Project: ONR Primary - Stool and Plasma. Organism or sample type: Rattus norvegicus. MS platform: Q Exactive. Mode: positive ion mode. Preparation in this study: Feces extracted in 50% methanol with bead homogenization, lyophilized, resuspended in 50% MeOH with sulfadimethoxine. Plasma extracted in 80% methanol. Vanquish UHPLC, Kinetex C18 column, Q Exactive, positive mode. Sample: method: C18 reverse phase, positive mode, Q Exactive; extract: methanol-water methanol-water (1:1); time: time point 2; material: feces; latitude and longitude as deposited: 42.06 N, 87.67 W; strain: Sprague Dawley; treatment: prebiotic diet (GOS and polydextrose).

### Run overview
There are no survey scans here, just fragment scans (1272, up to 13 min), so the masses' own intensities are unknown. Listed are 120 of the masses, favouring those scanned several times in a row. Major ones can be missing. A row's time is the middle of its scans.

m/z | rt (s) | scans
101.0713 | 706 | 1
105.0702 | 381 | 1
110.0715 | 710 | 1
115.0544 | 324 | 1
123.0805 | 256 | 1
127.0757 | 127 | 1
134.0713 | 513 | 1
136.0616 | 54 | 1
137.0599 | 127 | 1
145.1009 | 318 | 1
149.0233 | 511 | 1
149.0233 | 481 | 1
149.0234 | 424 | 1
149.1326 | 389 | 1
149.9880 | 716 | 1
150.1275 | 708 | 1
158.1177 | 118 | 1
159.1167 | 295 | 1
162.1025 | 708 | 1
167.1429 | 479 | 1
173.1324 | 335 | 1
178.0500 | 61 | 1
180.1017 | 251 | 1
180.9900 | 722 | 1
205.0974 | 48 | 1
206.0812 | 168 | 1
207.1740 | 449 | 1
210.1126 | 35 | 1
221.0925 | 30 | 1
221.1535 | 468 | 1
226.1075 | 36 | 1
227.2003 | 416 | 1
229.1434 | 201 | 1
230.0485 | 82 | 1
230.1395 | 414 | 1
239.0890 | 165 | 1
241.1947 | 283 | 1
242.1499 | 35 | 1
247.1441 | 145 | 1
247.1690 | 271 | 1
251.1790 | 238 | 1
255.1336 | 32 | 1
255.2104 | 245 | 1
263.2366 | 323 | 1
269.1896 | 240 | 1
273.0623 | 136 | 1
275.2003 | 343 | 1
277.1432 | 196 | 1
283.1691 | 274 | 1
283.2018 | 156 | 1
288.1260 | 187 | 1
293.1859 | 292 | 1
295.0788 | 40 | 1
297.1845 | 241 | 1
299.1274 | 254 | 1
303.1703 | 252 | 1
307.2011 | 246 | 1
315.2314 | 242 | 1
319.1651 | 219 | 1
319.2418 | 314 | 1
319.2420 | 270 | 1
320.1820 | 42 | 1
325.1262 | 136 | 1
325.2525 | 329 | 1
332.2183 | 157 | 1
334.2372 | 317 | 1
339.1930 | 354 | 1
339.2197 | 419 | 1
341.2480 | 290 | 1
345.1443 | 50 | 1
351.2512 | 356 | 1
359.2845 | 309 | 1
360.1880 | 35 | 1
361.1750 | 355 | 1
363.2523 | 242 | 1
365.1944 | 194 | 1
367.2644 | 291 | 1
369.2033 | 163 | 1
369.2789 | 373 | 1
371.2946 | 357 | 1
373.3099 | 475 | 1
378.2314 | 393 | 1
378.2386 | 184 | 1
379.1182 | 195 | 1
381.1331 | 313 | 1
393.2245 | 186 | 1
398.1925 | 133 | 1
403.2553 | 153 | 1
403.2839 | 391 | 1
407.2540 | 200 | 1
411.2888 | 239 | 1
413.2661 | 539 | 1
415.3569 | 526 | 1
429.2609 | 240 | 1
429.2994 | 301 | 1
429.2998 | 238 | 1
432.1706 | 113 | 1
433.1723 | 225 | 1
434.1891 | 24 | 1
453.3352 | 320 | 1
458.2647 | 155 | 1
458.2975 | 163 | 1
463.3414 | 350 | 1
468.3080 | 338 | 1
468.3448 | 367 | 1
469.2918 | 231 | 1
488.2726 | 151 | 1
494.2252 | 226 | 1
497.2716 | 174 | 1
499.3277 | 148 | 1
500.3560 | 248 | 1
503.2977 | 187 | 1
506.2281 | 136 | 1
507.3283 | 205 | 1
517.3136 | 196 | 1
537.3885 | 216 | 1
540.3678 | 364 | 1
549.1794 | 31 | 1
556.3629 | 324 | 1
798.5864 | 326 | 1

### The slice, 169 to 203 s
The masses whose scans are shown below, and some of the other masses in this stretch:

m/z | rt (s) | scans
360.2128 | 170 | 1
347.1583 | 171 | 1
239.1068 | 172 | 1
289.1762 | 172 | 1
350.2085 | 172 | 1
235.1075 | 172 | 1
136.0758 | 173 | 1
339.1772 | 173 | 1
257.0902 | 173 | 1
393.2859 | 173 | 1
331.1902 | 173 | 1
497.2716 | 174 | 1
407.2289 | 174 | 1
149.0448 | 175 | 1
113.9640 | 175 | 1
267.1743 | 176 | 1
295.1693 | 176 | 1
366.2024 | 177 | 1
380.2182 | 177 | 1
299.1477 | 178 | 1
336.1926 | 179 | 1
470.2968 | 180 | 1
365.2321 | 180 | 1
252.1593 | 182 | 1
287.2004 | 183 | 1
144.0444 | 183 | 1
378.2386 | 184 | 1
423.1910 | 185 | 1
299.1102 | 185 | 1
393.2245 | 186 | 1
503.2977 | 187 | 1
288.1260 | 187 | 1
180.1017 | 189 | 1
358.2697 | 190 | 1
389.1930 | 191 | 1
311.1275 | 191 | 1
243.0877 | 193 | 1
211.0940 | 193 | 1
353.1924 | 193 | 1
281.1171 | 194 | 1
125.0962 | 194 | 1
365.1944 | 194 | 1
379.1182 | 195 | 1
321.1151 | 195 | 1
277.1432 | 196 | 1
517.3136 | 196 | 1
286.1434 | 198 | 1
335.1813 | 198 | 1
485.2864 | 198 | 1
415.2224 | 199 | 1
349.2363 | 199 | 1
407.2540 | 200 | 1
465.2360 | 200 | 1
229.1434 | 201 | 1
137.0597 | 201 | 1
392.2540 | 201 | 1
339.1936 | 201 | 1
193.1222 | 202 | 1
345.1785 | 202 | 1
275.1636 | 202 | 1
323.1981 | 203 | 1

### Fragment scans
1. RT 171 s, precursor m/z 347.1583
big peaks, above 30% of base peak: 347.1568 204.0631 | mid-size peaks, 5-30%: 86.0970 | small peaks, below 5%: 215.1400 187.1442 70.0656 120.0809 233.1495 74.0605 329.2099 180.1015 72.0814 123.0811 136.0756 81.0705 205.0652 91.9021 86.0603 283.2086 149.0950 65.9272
Small ions: 120.0809 C8H10N+, 86.0970 C5H12N+, 74.0605 C3H8NO+, 72.0814 C4H10N+, 70.0656 C4H8N+. No formula scored well. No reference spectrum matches.

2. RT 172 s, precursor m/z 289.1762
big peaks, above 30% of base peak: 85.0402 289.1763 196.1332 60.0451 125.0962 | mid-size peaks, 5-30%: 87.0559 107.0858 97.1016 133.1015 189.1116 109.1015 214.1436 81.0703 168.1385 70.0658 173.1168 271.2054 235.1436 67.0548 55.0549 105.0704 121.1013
Mass differences fit C2H5NO2 to 214.1436. Small ions: 125.0962 C8H13O+, 107.0858 C8H11+, 97.1016 C7H13+, 87.0559 C3H7N2O+, 85.0402 C3H5N2O+. No formula scored well. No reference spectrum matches.

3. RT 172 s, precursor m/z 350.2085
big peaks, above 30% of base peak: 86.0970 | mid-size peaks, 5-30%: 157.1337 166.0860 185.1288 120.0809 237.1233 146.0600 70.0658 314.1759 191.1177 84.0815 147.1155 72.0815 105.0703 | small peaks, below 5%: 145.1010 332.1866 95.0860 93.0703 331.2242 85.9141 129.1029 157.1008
[M+H]+ of C18H27N3O4; probably Ile-Ala-Phe, CCC(C)C(N)C(=O)NC(C)C(=O)NC(Cc1ccccc1)C(=O)O or a near isomer.

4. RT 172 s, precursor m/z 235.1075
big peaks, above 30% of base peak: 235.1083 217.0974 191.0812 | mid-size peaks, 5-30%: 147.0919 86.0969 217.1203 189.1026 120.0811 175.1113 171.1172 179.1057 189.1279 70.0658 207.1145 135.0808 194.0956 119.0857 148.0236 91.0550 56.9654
Mass differences fit H2O to 217.0974, CH2O2 to 189.1026. Ion C12H15N2O3+, likely [M+H]+ of C12H14N2O3; structure open.
Structure candidates for C12H14N2O3 [M+H]+, most likely first: 4-(2-hydroxyethyl)-6,7-dimethyl-1H-quinoxaline-2,3-dione, Cc1cc2[nH]c(=O)c(=O)n(CCO)c2cc1C 0.55; not listed 0.45

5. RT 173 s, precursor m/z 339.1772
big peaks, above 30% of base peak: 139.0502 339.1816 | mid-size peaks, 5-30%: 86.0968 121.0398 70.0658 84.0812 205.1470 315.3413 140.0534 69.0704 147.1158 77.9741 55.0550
Small ions: 139.0502 C6H7N2O2+, 86.0968 C5H12N+, 84.0812 C5H10N+, 69.0704 C5H9+. Tentative formulas, best first: C14H23N6O4+ 0.45. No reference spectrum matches.

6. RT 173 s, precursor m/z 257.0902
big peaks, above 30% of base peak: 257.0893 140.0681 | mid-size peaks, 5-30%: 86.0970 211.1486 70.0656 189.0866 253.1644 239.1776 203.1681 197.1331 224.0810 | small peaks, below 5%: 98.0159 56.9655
Elutes with scan 4, and the two masses fit one molecule, C12H14N2O3, as [M+H]+ there and [M+Na]+ here. That would make the ion C12H14N2NaO3+.

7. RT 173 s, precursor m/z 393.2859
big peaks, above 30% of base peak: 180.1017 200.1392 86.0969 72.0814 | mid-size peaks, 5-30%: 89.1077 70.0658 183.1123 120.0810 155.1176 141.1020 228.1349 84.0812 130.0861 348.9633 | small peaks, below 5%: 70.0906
Small ions: 155.1176 C8H15N2O+, 120.0810 C8H10N+, 89.1077 C4H13N2+, 86.0969 C5H12N+, 72.0814 C4H10N+. Tentative formulas, best first: C21H37N4O3+ 0.72. If right, neutral C21H36N4O3, [M+H]+. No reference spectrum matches.

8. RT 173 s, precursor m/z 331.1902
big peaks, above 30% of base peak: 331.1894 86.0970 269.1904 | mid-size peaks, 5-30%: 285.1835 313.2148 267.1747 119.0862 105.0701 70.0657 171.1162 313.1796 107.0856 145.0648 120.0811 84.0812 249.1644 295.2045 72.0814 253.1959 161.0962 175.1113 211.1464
Mass differences fit H2O to 313.1796, CH2O2 + H2O to 267.1747. Small ions: 119.0862 C9H11+, 107.0856 C8H11+, 105.0701 C8H9+, 86.0970 C5H12N+, 70.0657 C4H8N+. No formula scored well. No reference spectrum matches.

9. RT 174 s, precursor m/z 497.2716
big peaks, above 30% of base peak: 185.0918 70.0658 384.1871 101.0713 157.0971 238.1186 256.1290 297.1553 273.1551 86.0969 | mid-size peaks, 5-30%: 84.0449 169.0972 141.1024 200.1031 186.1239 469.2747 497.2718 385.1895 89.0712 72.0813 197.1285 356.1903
Tentative composition C22H37N6O7+. This spectrum alone may not be enough to confirm it.
Structure candidates for C22H36N6O7 [M+H]+, most likely first: CCC(C)C(NC(=O)C1CCCN1C(=O)CN)C(=O)N1CCCC1C(=O)NC(CC(N)=O)C(=O)O 0.11; CC(C)CC(NC(=O)C1CCCN1C(=O)CN)C(=O)N1CCCC1C(=O)NC(CC(N)=O)C(=O)O (in silico) 0.03; not listed 0.86

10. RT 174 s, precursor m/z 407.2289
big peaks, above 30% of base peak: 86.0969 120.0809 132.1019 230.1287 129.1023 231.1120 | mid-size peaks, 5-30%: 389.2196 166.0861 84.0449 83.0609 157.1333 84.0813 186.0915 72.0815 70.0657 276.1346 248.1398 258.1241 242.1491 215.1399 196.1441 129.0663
Mass differences fit H2O to 389.2196. Tentatively Gln-Leu-Phe, CC(C)CC(NC(=O)C(N)CCC(N)=O)C(=O)NC(Cc1ccccc1)C(=O)O or a related isomer (C20H30N4O5, [M+H]+). Class: Polypeptides.
Structure candidates for C20H30N4O5 [M+H]+, most likely first: Gln-Leu-Phe, CC(C)CC(NC(=O)C(N)CCC(N)=O)C(=O)NC(Cc1ccccc1)C(=O)O 0.21; Gln-Ile-Phe, CCC(C)C(NC(=O)C(N)CCC(N)=O)C(=O)NC(Cc1ccccc1)C(=O)O 0.07; not listed 0.72

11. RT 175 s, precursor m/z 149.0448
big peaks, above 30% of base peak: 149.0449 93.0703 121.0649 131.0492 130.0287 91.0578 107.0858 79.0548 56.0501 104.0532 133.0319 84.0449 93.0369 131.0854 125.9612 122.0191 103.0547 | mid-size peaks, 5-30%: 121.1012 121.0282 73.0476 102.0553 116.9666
Small ions: 84.0449 C4H6NO+, 79.0548 C6H7+, 56.0501 C3H6N+. No formula scored well. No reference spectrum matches.

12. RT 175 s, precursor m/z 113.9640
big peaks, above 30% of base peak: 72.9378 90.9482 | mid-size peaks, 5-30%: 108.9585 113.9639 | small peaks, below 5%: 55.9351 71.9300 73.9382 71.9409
Reads as iron adduct ion (FeC2H4NO+).

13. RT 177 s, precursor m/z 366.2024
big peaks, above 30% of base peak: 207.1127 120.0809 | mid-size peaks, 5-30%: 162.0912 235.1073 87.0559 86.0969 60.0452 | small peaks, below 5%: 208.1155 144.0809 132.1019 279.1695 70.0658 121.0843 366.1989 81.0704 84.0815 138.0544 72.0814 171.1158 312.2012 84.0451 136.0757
Ion C18H28N3O5+, likely [M+H]+ of C18H27N3O5; structure open. Class: Polypeptides.
Structure candidates for C18H27N3O5 [M+H]+, most likely first: Ser-Phe-Leu, CC(C)CC(NC(=O)C(Cc1ccccc1)NC(=O)C(N)CO)C(=O)O 0.20; Ser-Phe-Ile, CCC(C)C(NC(=O)C(Cc1ccccc1)NC(=O)C(N)CO)C(=O)O 0.14; not listed 0.66

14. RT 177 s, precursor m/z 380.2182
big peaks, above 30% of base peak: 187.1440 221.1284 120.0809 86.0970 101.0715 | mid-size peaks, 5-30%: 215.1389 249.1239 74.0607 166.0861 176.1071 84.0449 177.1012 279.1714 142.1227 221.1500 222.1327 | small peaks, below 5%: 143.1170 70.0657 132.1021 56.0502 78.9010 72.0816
Ion C19H30N3O5+, likely [M+H]+ of C19H29N3O5; structure open.
Structure candidates for C19H29N3O5 [M+H]+, most likely first: Thr-Phe-Ile, CCC(C)C(NC(=O)C(Cc1ccccc1)NC(=O)C(N)C(C)O)C(=O)O 0.16; Thr-Phe-Leu, CC(C)CC(NC(=O)C(Cc1ccccc1)NC(=O)C(N)C(C)O)C(=O)O 0.05; not listed 0.79

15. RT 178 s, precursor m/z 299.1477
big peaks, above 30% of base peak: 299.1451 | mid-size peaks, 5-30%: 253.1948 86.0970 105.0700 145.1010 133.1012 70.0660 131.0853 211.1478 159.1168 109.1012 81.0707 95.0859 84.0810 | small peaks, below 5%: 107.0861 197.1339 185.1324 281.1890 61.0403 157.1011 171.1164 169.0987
Small ions: 145.1010 C11H13+, 133.1012 C10H13+, 131.0853 C10H11+, 105.0700 C8H9+, 86.0970 C5H12N+. No formula scored well. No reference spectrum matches.

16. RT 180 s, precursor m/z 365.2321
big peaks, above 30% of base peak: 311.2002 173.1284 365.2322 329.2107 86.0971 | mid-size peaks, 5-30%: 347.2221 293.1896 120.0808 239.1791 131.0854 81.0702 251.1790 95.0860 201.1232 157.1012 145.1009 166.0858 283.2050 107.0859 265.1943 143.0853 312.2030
Mass differences fit H2O to 347.2221, 2 H2O to 329.2107, 3 H2O to 311.2002. Small ions: 173.1284 C8H17N2O2+, 131.0854 C10H11+, 120.0808 C8H10N+, 86.0971 C5H12N+, 81.0702 C6H9+. No formula scored well. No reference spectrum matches.

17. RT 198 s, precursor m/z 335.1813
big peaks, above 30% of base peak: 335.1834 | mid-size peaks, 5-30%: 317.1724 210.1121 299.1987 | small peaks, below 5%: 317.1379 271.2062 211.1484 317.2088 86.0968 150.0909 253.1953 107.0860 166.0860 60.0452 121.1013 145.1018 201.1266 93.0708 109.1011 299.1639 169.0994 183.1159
Mass differences fit H2O to 317.1724. Small ions: 145.1018 C11H13+, 121.1013 C9H13+, 109.1011 C8H13+, 107.0860 C8H11+, 86.0968 C5H12N+. No formula scored well. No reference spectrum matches.

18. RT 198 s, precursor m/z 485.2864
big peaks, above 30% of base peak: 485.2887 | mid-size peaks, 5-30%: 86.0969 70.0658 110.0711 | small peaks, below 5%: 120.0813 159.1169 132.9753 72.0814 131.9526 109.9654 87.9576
Small ions: 159.1169 C12H15+, 120.0813 C8H10N+, 110.0711 C5H8N3+, 86.0969 C5H12N+, 70.0658 C4H8N+. No formula scored well. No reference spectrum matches.

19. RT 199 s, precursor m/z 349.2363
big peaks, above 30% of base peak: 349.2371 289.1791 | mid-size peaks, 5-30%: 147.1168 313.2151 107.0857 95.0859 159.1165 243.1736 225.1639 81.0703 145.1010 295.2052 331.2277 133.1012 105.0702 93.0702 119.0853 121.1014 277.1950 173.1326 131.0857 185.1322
Mass differences fit 2 H2O to 313.2151, 3 H2O to 295.2052. Composition C21H33O4+; not identified further.

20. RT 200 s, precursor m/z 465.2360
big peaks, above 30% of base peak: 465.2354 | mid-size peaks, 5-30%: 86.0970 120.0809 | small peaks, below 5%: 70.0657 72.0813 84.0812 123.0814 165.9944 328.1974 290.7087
Ion C25H34N2NaO5+, likely [M+Na]+ of C25H34N2O5; structure open. This ion alone may not settle the call.

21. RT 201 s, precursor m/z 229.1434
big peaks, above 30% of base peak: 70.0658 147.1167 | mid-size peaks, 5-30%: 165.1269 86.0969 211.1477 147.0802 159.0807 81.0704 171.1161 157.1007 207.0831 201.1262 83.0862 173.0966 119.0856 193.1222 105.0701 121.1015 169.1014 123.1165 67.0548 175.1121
Mass differences fit CH2O2 + H2O to 165.1269, C6H10O4 to 83.0862. Small ions: 123.1165 C9H15+, 121.1015 C9H13+, 86.0969 C5H12N+, 83.0862 C6H11+, 81.0704 C6H9+. No formula scored well. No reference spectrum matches.

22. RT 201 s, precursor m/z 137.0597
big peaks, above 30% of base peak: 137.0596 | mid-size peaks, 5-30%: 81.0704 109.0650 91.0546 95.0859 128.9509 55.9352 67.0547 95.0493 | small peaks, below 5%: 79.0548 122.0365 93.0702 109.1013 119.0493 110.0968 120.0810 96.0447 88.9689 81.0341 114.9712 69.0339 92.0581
Mass differences fit CO to 109.0650, C2H2O to 95.0493, CO2 to 93.0702, CH2O2 to 91.0546. Small ions: 109.0650 C7H9O+, 95.0493 C6H7O+, 91.0546 C7H7+, 81.0704 C6H9+, 67.0547 C5H7+. No formula scored well. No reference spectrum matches.

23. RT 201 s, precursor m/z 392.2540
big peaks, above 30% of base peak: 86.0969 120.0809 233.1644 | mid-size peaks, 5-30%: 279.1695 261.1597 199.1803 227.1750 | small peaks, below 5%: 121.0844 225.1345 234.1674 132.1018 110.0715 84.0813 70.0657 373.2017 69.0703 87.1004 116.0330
Ion C21H34N3O4+, likely [M+H]+ of C21H33N3O4; structure open.
Structure candidates for C21H33N3O4 [M+H]+, most likely first: Ile-Phe-Ile, CCC(C)C(N)C(=O)NC(Cc1ccccc1)C(=O)NC(C(=O)O)C(C)CC 0.09; Leu-Phe-Ile, CCC(C)C(NC(=O)C(Cc1ccccc1)NC(=O)C(N)CC(C)C)C(=O)O 0.07; Leu-Phe-Leu, CC(C)CC(N)C(=O)NC(Cc1ccccc1)C(=O)NC(CC(C)C)C(=O)O 0.05; Ile-Phe-Leu, CCC(C)C(N)C(=O)NC(Cc1ccccc1)C(=O)NC(CC(C)C)C(=O)O 0.03; not listed 0.76

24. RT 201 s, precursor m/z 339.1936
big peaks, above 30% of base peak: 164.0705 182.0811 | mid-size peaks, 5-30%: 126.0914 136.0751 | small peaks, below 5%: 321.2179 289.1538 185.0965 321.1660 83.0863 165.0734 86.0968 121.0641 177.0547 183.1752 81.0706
Tentative composition C20H28NaO3+. This ion alone may not settle the call. Much of the strong signal is not assigned to this ion.

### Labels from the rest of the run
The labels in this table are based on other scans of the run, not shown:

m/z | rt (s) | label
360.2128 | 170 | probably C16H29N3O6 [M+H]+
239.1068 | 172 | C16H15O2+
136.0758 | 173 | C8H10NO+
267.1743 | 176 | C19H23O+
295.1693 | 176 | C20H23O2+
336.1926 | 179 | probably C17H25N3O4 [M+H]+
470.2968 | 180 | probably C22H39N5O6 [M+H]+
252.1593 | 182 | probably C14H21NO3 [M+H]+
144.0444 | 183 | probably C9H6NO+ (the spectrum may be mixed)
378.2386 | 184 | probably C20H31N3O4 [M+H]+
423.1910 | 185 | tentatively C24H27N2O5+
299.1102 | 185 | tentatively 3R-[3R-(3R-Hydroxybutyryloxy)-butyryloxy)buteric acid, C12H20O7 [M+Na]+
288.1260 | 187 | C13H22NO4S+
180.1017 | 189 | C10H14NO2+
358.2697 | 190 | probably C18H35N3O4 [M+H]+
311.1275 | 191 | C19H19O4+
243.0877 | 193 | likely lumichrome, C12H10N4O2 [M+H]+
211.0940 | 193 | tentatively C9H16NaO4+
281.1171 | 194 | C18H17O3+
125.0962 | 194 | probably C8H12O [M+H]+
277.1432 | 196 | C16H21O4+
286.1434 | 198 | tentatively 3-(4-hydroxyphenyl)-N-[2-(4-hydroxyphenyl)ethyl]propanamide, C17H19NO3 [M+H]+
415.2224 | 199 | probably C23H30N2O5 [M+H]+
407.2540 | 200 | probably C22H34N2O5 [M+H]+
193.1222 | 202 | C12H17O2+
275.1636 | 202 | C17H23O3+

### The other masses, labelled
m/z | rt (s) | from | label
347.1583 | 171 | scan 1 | unknown
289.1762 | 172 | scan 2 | unknown
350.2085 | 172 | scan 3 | likely Ile-Ala-Phe or an isomer, C18H27N3O4 [M+H]+
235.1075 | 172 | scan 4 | probably C12H14N2O3 [M+H]+
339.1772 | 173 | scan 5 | unknown
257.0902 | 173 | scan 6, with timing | probably [M+Na]+ of the molecule that gives 235.1075 (C12H14N2O3)
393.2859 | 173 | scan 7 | unknown
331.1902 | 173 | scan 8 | unknown
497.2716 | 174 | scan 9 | tentatively C22H37N6O7+
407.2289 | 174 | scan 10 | tentatively Gln-Leu-Phe or an isomer, C20H30N4O5 [M+H]+
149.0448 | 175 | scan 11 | unknown
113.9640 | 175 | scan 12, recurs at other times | probably an iron adduct ion (perhaps background, or a peak's tail)
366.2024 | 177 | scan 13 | probably C18H27N3O5 [M+H]+
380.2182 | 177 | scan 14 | probably C19H29N3O5 [M+H]+
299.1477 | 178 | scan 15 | unknown
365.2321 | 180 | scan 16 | unknown
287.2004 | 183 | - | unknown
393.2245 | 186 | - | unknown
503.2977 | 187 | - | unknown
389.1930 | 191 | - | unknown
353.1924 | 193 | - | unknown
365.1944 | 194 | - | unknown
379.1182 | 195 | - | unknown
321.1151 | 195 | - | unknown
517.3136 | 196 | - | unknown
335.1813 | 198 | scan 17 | unknown
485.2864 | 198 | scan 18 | unknown
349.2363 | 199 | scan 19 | C21H33O4+
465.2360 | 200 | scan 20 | probably C25H34N2O5 [M+Na]+
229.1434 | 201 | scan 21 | unknown
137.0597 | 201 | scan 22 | unknown
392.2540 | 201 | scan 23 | probably C21H33N3O4 [M+H]+
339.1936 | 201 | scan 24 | tentatively C20H28NaO3+ (the spectrum may be mixed)
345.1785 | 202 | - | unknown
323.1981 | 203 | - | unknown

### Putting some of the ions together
- At 172 s, 2 masses probably come from one molecule, C12H14N2O3: 235.1075 [M+H]+ and 257.0902 [M+Na]+.